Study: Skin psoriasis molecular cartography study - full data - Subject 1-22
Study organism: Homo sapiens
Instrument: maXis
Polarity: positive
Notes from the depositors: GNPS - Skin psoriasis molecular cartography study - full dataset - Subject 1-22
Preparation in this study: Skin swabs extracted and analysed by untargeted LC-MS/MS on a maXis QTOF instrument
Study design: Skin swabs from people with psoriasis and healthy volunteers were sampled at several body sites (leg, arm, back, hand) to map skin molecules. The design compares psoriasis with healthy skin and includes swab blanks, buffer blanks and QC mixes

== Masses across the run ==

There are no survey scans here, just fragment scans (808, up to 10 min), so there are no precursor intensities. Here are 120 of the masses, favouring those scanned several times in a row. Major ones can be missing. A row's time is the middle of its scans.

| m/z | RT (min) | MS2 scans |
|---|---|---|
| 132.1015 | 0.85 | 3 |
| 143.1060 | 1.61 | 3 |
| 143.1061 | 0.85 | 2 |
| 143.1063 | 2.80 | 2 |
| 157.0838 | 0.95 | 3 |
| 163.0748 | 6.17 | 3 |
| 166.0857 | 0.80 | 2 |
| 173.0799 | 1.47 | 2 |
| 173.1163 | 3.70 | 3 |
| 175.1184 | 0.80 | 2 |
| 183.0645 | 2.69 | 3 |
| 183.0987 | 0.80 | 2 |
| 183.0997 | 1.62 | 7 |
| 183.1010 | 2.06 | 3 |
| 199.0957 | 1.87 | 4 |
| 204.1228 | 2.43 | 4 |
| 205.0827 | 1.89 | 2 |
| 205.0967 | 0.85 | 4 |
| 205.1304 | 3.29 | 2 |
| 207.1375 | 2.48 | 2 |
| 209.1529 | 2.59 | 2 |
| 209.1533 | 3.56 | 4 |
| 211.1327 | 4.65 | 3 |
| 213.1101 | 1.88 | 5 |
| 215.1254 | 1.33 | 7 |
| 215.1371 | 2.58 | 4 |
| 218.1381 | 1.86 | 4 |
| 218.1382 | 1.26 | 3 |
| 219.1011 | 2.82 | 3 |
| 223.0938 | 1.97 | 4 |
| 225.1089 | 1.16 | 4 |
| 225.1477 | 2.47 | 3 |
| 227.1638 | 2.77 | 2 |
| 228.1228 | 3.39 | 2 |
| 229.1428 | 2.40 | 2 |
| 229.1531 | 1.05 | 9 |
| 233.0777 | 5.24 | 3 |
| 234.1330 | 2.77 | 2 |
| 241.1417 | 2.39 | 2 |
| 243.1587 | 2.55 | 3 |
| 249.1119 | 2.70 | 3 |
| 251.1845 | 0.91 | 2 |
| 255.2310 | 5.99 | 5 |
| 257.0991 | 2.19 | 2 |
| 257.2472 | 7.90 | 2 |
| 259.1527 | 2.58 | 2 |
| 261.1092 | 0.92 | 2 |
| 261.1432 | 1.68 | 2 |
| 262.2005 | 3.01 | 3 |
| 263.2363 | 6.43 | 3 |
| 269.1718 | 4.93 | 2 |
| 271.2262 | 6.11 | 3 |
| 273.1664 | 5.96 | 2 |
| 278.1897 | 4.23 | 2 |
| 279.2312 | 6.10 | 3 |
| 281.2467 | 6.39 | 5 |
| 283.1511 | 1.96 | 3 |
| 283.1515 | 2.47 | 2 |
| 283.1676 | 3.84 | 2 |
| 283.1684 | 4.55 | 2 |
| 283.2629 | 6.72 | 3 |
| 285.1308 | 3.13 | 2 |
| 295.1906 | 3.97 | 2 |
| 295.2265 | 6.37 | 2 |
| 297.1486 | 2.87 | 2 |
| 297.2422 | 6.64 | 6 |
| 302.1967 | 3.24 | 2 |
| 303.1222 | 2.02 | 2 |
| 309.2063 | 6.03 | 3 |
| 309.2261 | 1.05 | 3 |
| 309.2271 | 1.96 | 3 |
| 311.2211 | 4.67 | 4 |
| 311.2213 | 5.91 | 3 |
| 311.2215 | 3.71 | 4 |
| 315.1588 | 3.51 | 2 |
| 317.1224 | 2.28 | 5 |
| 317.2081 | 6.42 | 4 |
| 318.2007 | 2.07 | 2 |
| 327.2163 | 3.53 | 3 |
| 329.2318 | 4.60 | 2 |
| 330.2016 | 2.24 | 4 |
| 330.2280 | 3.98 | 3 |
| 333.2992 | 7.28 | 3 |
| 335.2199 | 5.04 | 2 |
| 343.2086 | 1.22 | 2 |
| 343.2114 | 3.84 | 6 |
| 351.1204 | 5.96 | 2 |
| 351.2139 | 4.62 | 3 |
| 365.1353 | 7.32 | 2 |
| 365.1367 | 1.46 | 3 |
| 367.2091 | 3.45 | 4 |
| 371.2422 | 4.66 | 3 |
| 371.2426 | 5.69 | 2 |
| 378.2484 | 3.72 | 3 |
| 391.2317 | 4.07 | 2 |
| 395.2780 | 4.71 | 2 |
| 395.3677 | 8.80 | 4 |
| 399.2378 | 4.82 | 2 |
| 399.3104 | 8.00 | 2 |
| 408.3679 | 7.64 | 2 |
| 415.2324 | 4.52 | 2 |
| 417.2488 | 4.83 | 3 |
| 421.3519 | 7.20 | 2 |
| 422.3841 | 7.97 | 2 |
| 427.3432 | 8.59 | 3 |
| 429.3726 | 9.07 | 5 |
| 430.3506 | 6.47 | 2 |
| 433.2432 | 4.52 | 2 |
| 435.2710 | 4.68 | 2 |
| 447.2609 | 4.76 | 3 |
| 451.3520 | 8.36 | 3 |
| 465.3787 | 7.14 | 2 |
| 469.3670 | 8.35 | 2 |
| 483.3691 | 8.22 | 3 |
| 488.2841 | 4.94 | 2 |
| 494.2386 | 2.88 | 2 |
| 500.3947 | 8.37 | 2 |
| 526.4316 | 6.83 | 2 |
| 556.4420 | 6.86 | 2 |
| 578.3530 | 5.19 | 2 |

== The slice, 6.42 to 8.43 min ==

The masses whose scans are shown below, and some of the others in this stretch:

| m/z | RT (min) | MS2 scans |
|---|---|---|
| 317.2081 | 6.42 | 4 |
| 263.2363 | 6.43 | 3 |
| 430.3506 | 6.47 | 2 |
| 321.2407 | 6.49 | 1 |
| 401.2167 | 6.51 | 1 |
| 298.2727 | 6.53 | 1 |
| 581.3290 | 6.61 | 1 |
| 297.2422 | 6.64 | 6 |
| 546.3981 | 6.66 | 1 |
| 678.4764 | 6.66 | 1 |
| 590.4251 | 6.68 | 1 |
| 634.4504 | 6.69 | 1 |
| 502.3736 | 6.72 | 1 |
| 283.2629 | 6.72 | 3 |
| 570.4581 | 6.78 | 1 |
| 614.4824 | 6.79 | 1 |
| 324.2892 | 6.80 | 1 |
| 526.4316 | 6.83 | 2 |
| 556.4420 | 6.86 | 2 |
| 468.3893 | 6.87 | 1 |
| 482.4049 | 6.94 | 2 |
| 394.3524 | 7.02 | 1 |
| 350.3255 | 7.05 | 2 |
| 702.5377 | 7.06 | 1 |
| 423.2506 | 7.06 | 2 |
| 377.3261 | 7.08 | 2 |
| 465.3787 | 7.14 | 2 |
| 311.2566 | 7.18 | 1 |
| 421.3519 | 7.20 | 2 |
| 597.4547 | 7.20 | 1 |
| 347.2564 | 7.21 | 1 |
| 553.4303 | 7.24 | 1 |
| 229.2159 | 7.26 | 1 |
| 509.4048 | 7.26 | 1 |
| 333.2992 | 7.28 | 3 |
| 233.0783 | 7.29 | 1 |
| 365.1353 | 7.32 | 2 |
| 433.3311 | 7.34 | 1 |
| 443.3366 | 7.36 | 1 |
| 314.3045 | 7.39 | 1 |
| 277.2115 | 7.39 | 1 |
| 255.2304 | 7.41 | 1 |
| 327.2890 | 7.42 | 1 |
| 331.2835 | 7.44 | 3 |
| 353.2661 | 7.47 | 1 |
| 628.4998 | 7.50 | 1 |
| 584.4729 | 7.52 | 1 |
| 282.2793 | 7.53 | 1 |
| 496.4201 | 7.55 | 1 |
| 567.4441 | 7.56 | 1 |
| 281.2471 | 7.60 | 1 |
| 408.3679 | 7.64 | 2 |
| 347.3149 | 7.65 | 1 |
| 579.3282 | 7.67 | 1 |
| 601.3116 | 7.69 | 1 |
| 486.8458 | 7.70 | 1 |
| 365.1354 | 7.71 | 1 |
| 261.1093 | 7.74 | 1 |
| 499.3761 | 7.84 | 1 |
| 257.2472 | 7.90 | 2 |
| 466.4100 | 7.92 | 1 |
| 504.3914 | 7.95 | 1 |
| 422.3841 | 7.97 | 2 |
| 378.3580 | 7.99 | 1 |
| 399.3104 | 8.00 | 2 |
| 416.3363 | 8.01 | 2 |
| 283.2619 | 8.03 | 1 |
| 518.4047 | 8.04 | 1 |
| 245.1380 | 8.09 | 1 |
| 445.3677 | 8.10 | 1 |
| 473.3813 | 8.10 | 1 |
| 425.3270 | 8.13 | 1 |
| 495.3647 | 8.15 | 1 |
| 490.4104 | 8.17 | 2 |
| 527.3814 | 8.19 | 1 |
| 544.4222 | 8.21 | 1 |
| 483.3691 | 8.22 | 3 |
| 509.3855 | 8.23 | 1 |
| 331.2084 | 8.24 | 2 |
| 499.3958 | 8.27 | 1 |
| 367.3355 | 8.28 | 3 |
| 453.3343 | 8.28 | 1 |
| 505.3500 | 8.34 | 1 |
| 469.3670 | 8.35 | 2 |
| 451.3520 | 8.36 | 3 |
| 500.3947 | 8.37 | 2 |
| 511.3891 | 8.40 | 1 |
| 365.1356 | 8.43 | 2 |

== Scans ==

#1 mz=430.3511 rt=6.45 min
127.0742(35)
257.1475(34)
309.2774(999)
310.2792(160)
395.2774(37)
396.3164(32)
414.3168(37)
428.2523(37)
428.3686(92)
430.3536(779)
Tentative formulas, best first: C24H48NO5+, score 0.31.

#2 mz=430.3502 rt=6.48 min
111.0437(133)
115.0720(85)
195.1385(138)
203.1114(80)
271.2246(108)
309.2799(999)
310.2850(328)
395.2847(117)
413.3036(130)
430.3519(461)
Tentative formulas, best first: C24H48NO5+, score 0.29.

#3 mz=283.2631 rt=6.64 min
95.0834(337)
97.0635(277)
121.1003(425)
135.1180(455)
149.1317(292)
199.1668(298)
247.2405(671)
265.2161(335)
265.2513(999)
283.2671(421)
Precursor loses H2O to 265.2513, 2 H2O to 247.2405. Fragment formulas: 265.2513 C18H33O+, 247.2405 C18H31+, 121.1003 C9H13+. Ion formula C18H35O2+; adduct and structure open.

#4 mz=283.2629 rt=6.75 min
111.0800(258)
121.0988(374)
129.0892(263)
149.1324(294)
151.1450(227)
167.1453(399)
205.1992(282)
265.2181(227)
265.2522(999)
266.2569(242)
Precursor loses H2O to 265.2522. Fragment formulas: 265.2522 C18H33O+, 149.1324 C11H17+, 111.0800 C7H11O+. Ion formula C18H35O2+; adduct and structure open. Much of the strong signal is not assigned to this ion.

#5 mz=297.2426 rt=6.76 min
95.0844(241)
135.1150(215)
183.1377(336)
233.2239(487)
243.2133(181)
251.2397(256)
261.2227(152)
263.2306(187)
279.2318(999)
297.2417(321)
Precursor loses H2O to 279.2318. Assigned product ions: 279.2318 C18H31O2+, 183.1377 C11H19O2+, 95.0844 C7H11+. C18H33O3+; most likely C18H32O3 as [M+H]+. No structure assigned.

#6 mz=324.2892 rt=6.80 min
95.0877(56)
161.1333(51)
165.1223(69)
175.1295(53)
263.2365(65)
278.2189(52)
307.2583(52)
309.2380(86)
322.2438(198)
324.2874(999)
Assigned ions: 263.2365 C18H31O+, 161.1333 C12H17+. Ion formula probably C20H38NO2+.

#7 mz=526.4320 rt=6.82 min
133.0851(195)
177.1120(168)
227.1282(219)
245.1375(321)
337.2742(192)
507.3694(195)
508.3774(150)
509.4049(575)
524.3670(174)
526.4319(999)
Precursor loses NH3 to 509.4049. Assigned ions: 509.4049 C27H57O8+, 245.1375 C12H21O5+. C27H60NO8+; most likely C27H56O8 as [M+NH4]+. No structure assigned.
Structure candidates for C27H56O8 [M+NH4]+, most likely first:
  10% CCCCCCCCCCCCCOCCOCCOCCOCCOCCOCCOCCO
  6% CC(C)CCCCCCCCCCOCCOCCOCCOCCOCCOCCOCCO
  84% other

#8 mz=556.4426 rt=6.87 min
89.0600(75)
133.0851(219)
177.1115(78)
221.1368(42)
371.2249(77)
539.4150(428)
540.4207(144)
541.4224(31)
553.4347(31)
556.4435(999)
Precursor loses NH3 to 539.4150. Assigned product ions: 539.4150 C28H59O9+, 177.1115 C8H17O4+, 133.0851 C6H13O3+. Tentatively Octaethylene glycol monododecyl ether, CCCCCCCCCCCCOCCOCCOCCOCCOCCOCCOCCOCCO or a related isomer (C28H58O9, [M+NH4]+).

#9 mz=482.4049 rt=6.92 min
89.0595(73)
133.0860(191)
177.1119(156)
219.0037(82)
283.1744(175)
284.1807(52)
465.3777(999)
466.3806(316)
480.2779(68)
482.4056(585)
Precursor loses NH3 to 465.3777. C25H56NO7+; most likely C25H52O7 as [M+NH4]+. No structure assigned.
Structure candidates for C25H52O7 [M+NH4]+, most likely first:
  33% CCCCCCCCCCCCCOCCOCCOCCOCCOCCOCCO
  15% CC(C)CCCCCCCCCCOCCOCCOCCOCCOCCOCCO
  52% other

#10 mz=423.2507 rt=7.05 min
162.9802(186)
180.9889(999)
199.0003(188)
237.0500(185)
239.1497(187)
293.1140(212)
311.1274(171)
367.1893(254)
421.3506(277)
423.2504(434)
Precursor loses C4H8 to 367.1893. Assigned ions: 367.1893 C16H32O7P+, 180.9889 C4H6O6P+. Likely dibutyl 2-dibutoxyphosphorylbutanedioate, CCCCOC(=O)CC(C(=O)OCCCC)P(=O)(OCCCC)OCCCC (C20H39O7P, [M+H]+).
Structure candidates for C20H39O7P [M+H]+, most likely first:
  74% dibutyl 2-dibutoxyphosphorylbutanedioate, CCCCOC(=O)CC(C(=O)OCCCC)P(=O)(OCCCC)OCCCC
  26% other

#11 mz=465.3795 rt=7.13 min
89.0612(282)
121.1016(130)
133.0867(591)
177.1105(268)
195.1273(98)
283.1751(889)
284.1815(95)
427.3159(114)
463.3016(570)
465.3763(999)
Fragment formulas: 283.1751 C12H27O7+, 121.1016 C9H13+. Ion formula probably C25H53O7+.
Structure candidates for C25H52O7 [M+H]+, most likely first:
  29% CCCCCCCCCCCCCOCCOCCOCCOCCOCCOCCO
  6% CCCCCCCC(CCCCC)OCCOCCOCCOCCOCCOCCO
  5% CC(C)CCCCCCCCCCOCCOCCOCCOCCOCCOCCO
  5% CCCCCCCCC(CCCC)OCCOCCOCCOCCOCCOCCO
  55% other

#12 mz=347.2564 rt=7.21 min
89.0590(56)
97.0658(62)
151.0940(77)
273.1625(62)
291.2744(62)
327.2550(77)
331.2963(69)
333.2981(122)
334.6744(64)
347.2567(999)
Ion formula probably C20H36NaO3+. Another ion of the same compound would help confirm this.

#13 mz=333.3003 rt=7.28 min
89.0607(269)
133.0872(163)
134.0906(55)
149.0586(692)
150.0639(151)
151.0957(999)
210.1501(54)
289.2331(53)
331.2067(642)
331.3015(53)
C19H41O4+; most likely C19H40O4 as [M+H]+. No structure assigned.

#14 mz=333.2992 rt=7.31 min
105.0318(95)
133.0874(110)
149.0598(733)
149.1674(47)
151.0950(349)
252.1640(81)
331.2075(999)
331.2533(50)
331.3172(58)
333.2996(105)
Ion formula probably C19H41O4+. A better scan would help confirm this.

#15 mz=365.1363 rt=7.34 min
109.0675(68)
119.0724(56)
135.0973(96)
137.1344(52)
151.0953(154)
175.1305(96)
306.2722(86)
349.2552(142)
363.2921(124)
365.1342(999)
Unassigned.

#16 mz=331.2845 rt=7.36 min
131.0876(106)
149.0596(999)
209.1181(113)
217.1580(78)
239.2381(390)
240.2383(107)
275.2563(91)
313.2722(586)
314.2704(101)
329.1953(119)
Precursor loses H2O to 313.2722. C19H39O4+; most likely C19H38O4 as [M+H]+. No structure assigned.

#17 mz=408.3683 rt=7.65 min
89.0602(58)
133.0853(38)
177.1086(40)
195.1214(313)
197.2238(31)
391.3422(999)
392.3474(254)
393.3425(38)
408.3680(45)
Precursor loses NH3 to 391.3422. Assigned ions: 391.3422 C22H47O5+, 195.1214 C8H19O5+. Tentatively 2-[2-[2-(2-tetradecoxyethoxy)ethoxy]ethoxy]ethanol, CCCCCCCCCCCCCCOCCOCCOCCOCCO or a related isomer (C22H46O5, [M+NH4]+).

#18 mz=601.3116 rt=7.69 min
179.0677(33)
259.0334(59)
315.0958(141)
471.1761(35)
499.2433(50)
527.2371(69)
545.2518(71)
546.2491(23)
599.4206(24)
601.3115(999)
Assigned product ions: 527.2371 C24H41NaO9P+, 471.1761 C20H33NaO9P+, 315.0958 C12H21NaO6P+, 259.0334 C8H13NaO6P+. C28H51NaO10P+; most likely C28H51O10P as [M+Na]+. No structure assigned.

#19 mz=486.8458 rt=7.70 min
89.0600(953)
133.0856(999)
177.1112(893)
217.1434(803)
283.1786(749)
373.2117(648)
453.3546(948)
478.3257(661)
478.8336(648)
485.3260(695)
Low-mass fragments fit 89.0600 C4H9O2+. Often a marker: 89.0600 (polyethylene glycol unit); isomers are possible.

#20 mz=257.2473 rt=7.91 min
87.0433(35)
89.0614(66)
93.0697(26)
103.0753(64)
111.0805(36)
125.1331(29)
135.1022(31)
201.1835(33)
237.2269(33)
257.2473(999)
Precursor loses C4H8 to 201.1835. Fragments: 111.0805 C7H11O+, 103.0753 C5H11O2+. Ion formula C16H33O2+; adduct and structure open.

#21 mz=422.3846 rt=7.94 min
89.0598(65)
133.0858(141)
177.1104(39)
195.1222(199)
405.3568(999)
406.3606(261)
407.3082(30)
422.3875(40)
Precursor loses NH3 to 405.3568. Assigned product ions: 405.3568 C23H49O5+, 195.1222 C8H19O5+. Tentatively 2-[2-[2-(2-pentadecoxyethoxy)ethoxy]ethoxy]ethanol, CCCCCCCCCCCCCCCOCCOCCOCCOCCO or a related isomer (C23H48O5, [M+NH4]+).

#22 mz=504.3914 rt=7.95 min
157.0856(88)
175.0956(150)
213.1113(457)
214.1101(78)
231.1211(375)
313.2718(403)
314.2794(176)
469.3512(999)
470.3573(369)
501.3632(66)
Precursor loses H2O + NH3 to 469.3512. Peaks explained: 469.3512 C27H49O6+, 213.1113 C11H17O4+. C27H54NO7+; most likely C27H50O7 as [M+NH4]+. No structure assigned.

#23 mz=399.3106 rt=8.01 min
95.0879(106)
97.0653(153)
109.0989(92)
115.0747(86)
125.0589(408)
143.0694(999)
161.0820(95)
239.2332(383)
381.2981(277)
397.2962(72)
Precursor loses H2O to 381.2981. Assigned ions: 381.2981 C23H41O4+, 143.0694 C7H11O3+, 125.0589 C7H9O2+. C23H43O5+; most likely C23H42O5 as [M+H]+. No structure assigned.

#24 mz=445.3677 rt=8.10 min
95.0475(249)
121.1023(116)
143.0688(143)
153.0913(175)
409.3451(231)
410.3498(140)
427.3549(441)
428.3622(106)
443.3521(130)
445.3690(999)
Precursor loses H2O to 427.3549, 2 H2O to 409.3451. Ion formula probably C29H49O3+. A better scan would help confirm this.

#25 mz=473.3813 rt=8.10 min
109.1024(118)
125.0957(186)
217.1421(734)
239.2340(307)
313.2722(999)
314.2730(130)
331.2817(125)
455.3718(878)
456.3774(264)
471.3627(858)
Precursor loses H2O to 455.3718. Peaks explained: 455.3718 C27H51O5+, 331.2817 C19H39O4+, 313.2722 C19H37O3+, 217.1421 C11H21O4+, 125.0957 C8H13O+. Ion formula probably C27H53O6+.

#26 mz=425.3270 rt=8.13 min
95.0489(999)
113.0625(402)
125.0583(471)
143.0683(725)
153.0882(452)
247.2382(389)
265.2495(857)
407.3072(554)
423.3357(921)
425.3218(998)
Fragments: 125.0583 C7H9O2+, 95.0489 C6H7O+. Ion formula probably C25H45O5+. Much of the strong signal is not assigned to this ion.

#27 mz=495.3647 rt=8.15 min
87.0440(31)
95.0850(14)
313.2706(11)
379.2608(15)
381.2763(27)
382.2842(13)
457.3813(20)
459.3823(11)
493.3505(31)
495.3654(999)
Ion formula C27H52NaO6+; adduct and structure open. Another ion of the same compound would help confirm this.

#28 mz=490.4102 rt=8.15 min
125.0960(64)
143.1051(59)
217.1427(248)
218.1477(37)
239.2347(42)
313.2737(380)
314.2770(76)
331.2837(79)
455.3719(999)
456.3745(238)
Precursor loses H2O + NH3 to 455.3719. Peaks explained: 455.3719 C27H51O5+, 331.2837 C19H39O4+, 313.2737 C19H37O3+, 217.1427 C11H21O4+, 143.1051 C8H15O2+, 125.0960 C8H13O+. Ion formula probably C27H56NO6+.

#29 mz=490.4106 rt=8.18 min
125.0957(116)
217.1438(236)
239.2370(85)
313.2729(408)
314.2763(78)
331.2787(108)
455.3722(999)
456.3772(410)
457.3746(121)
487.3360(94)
Precursor loses H2O + NH3 to 455.3722. Assigned product ions: 455.3722 C27H51O5+, 313.2729 C19H37O3+. Ion formula probably C27H56NO6+.

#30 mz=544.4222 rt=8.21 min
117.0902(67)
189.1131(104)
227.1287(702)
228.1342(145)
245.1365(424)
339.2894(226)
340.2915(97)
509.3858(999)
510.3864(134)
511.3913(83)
Precursor loses H2O + NH3 to 509.3858. Tentative formulas, best first: C30H58NO7+, score 0.36.

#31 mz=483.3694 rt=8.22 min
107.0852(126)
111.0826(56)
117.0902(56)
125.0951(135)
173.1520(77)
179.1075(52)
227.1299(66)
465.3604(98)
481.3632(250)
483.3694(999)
Precursor loses H2O to 465.3604. Ion formula probably C28H51O6+. A better scan would help confirm this.

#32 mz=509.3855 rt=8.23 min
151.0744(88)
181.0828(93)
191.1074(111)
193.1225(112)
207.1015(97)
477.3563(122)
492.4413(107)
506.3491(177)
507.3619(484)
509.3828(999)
Precursor loses CH4O to 477.3563.

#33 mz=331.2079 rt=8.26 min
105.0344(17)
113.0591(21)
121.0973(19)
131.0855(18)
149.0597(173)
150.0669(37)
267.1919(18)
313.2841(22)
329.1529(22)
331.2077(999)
Precursor loses CH2O2 + H2O to 267.1919. Low-mass fragments fit 131.0855 C10H11+.

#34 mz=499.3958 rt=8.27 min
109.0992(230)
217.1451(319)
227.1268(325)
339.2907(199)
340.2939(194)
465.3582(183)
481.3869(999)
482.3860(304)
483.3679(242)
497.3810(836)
Precursor loses H2O to 481.3869.

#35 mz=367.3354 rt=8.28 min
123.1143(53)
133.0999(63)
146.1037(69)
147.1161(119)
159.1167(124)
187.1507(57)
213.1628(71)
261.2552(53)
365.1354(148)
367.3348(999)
Fragments: 159.1167 C12H15+, 147.1161 C11H15+. Ion formula C27H43+; adduct and structure open.

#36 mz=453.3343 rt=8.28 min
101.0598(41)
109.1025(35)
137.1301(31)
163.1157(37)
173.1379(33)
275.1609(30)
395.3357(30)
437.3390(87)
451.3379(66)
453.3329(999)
Ion formula probably C30H45O3+. A better scan would help confirm this.

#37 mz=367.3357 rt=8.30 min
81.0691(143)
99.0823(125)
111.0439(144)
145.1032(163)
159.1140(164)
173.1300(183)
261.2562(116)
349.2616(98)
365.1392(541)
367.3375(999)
Ion formula C27H43+; adduct and structure open. A better scan would help confirm this.

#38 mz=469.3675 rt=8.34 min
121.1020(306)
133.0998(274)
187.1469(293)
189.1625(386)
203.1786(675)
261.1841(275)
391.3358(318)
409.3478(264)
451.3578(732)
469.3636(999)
Precursor loses H2O to 451.3578, C2H4O2 to 409.3478. Peaks explained: 451.3578 C31H47O2+, 391.3358 C29H43+, 203.1786 C15H23+, 189.1625 C14H21+, 187.1469 C14H19+, 121.1020 C9H13+. [M+H]+ of C31H48O3; best candidate, uncertain: methyl betulonate, C=C(C)C1CCC2(C(=O)OC)CCC3(C)C(CCC4C5(C)CCC(=O)C(C)(C)C5CCC43C)C12.
Structure candidates for C31H48O3 [M+H]+, most likely first:
  50% methyl betulonate, C=C(C)C1CCC2(C(=O)OC)CCC3(C)C(CCC4C5(C)CCC(=O)C(C)(C)C5CCC43C)C12
  7% COC(=O)C12C=CC3(C)C(=CCC4C5(C)CCC(O)C(C)(C)C5CCC43C)C1CC(C)(C)CC2
  6% COC(=O)C12CCC(C)C(C)=C1C1=CCC3C4(C)CCC(O)C(C)(C)C4CCC3(C)C1(C)CC2
  4% COC(=O)C12CCC(C)(C)CC1C1=CCC3C4(C)CC=CC(C)(C)C4CCC3(C)C1(C)CC2O
  33% other

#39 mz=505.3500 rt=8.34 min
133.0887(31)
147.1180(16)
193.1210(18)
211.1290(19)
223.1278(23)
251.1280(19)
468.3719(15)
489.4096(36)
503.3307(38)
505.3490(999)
Ion formula C28H50NaO6+; adduct and structure open. Another ion of the same compound would help confirm this.

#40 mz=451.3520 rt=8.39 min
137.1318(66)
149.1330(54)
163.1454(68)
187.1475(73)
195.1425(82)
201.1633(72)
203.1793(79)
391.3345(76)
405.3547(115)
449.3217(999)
Low-mass fragments fit 149.1330 C11H17+, 137.1318 C10H17+.

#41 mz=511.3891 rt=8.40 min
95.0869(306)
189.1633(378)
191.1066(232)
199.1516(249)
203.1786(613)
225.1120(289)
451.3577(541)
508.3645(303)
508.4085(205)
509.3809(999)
No confident match or formula.

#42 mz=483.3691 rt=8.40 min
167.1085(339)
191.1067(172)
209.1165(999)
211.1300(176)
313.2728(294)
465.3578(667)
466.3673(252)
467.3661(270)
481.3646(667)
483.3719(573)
Precursor loses H2O to 465.3578.

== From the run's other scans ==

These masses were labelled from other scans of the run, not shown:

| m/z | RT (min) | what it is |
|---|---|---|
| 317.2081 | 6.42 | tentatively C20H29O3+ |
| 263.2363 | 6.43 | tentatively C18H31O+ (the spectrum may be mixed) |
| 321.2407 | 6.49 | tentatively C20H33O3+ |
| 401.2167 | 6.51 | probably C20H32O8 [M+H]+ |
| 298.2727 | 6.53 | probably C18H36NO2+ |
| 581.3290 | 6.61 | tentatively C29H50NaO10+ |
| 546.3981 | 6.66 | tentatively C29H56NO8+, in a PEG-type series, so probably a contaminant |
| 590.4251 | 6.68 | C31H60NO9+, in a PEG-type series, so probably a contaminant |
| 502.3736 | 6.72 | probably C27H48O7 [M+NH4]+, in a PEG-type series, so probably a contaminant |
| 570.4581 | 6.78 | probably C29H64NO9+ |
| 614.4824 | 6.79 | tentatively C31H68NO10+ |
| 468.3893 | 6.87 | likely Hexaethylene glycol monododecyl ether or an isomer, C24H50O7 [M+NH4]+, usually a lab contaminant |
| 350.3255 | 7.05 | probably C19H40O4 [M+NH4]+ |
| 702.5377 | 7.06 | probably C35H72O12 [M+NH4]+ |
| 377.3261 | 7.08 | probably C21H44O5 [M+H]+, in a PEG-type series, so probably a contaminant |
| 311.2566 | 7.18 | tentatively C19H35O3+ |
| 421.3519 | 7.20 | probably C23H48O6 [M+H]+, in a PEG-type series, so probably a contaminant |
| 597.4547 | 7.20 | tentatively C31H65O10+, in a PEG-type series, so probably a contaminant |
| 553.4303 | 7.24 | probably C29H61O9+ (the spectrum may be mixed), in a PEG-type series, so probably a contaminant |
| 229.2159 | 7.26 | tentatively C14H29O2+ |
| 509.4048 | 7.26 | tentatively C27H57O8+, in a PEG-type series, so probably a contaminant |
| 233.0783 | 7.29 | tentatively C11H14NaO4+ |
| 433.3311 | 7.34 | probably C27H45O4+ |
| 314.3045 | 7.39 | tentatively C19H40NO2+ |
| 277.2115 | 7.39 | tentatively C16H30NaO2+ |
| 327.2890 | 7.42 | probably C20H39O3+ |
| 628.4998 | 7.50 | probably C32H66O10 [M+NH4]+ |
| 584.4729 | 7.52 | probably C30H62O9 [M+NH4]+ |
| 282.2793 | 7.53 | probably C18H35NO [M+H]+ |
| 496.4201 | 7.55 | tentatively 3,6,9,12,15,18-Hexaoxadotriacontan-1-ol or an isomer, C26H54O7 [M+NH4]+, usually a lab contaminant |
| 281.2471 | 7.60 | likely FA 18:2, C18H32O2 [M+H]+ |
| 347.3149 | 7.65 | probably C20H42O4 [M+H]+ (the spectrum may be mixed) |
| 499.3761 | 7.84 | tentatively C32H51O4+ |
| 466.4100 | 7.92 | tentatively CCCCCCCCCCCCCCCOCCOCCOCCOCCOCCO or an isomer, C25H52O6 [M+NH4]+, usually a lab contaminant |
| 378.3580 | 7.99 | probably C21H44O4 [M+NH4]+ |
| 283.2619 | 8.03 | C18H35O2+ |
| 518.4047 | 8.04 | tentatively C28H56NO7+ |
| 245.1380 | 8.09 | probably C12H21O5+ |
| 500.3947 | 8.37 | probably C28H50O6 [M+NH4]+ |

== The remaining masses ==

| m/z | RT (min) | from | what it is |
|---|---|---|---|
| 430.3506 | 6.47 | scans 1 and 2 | unknown |
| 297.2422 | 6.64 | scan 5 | probably C18H32O3 [M+H]+ |
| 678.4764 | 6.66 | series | probably an ethoxylated polymer, in a series 44.026 Da apart in neutral mass |
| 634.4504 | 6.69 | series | probably an ethoxylated polymer, in a series 44.026 Da apart in neutral mass |
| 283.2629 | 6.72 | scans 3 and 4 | probably C18H35O2+ |
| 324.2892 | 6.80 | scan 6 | tentatively C20H38NO2+ |
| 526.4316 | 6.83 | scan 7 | probably C27H56O8 [M+NH4]+ |
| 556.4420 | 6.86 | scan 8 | tentatively Octaethylene glycol monododecyl ether or an isomer, C28H58O9 [M+NH4]+, usually a lab contaminant |
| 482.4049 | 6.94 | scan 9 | probably C25H52O7 [M+NH4]+ |
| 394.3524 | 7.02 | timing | probably [M+NH4]+ of the molecule that gives 377.3261 (C21H44O5), in a PEG-type series, so probably a contaminant |
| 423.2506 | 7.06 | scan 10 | likely dibutyl 2-dibutoxyphosphorylbutanedioate, C20H39O7P [M+H]+, usually a lab contaminant |
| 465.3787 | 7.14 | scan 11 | tentatively C25H53O7+, in a PEG-type series, so probably a contaminant |
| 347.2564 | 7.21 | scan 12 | tentatively C20H36NaO3+ |
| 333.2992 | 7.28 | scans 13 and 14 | probably C19H40O4 [M+H]+, in a PEG-type series, so probably a contaminant |
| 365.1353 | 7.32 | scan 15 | unknown |
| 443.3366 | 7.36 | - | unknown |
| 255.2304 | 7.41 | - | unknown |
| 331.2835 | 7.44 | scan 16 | probably C19H38O4 [M+H]+ |
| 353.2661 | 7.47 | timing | probably [M+Na]+ of the molecule that gives 331.2835 (C19H38O4) |
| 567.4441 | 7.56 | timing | probably [M+H]+ of the molecule that gives 584.4729 (C30H62O9) |
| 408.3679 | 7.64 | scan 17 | tentatively 2-[2-[2-(2-tetradecoxyethoxy)ethoxy]ethoxy]ethanol or an isomer, C22H46O5 [M+NH4]+, usually a lab contaminant |
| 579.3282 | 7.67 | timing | probably [M+H]+ of the molecule that gives 601.3116 (C28H51O10P) |
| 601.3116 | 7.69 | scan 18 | probably C28H51O10P [M+Na]+ |
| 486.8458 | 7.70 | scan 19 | unknown |
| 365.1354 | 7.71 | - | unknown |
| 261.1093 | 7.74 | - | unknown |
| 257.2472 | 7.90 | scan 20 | probably C16H33O2+ |
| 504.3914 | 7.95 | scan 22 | probably C27H50O7 [M+NH4]+ |
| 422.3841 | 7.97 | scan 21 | tentatively 2-[2-[2-(2-pentadecoxyethoxy)ethoxy]ethoxy]ethanol or an isomer, C23H48O5 [M+NH4]+, usually a lab contaminant |
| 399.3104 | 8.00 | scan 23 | probably C23H42O5 [M+H]+ |
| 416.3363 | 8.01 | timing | probably [M+NH4]+ of the molecule that gives 399.3104 (C23H42O5) |
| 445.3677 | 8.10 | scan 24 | tentatively C29H49O3+ |
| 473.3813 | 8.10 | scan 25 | tentatively C27H53O6+ |
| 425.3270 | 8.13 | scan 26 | tentatively C25H45O5+ (the spectrum may be mixed) |
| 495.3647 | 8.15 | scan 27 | probably C27H52NaO6+ |
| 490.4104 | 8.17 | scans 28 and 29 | tentatively C27H56NO6+ |
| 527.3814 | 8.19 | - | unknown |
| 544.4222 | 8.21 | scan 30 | unknown |
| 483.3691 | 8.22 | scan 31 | tentatively C28H51O6+ |
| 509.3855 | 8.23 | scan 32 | unknown |
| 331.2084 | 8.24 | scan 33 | unknown |
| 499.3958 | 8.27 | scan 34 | unknown |
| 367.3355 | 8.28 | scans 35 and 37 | probably C27H43+ |
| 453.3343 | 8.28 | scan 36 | tentatively C30H45O3+ |
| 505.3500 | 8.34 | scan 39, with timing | probably [M+Na]+ of the molecule that gives 500.3947 (C28H50O6) |
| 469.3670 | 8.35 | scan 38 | tentatively methyl betulonate, C31H48O3 [M+H]+ |
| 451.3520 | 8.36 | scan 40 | unknown |
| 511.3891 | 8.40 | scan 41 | unknown |
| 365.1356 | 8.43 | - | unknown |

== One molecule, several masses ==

- At 7.08 min, 2 masses probably come from one molecule, C21H44O5, in a PEG-type series, so probably a contaminant: 377.3261 [M+H]+ and 394.3524 [M+NH4]+.
- At 7.44 min, 2 masses probably come from one molecule, C19H38O4: 331.2835 [M+H]+ and 353.2661 [M+Na]+.
- At 7.52 min, 2 masses probably come from one molecule, C30H62O9: 584.4729 [M+NH4]+ and 567.4441 [M+H]+.
- At 7.69 min, 2 masses probably come from one molecule, C28H51O10P: 601.3116 [M+Na]+ and 579.3282 [M+H]+.
- At 8.00 min, 2 masses probably come from one molecule, C23H42O5: 399.3104 [M+H]+ and 416.3363 [M+NH4]+.
- At 8.37 min, 2 masses probably come from one molecule, C28H50O6: 500.3947 [M+NH4]+ and 505.3500 [M+Na]+.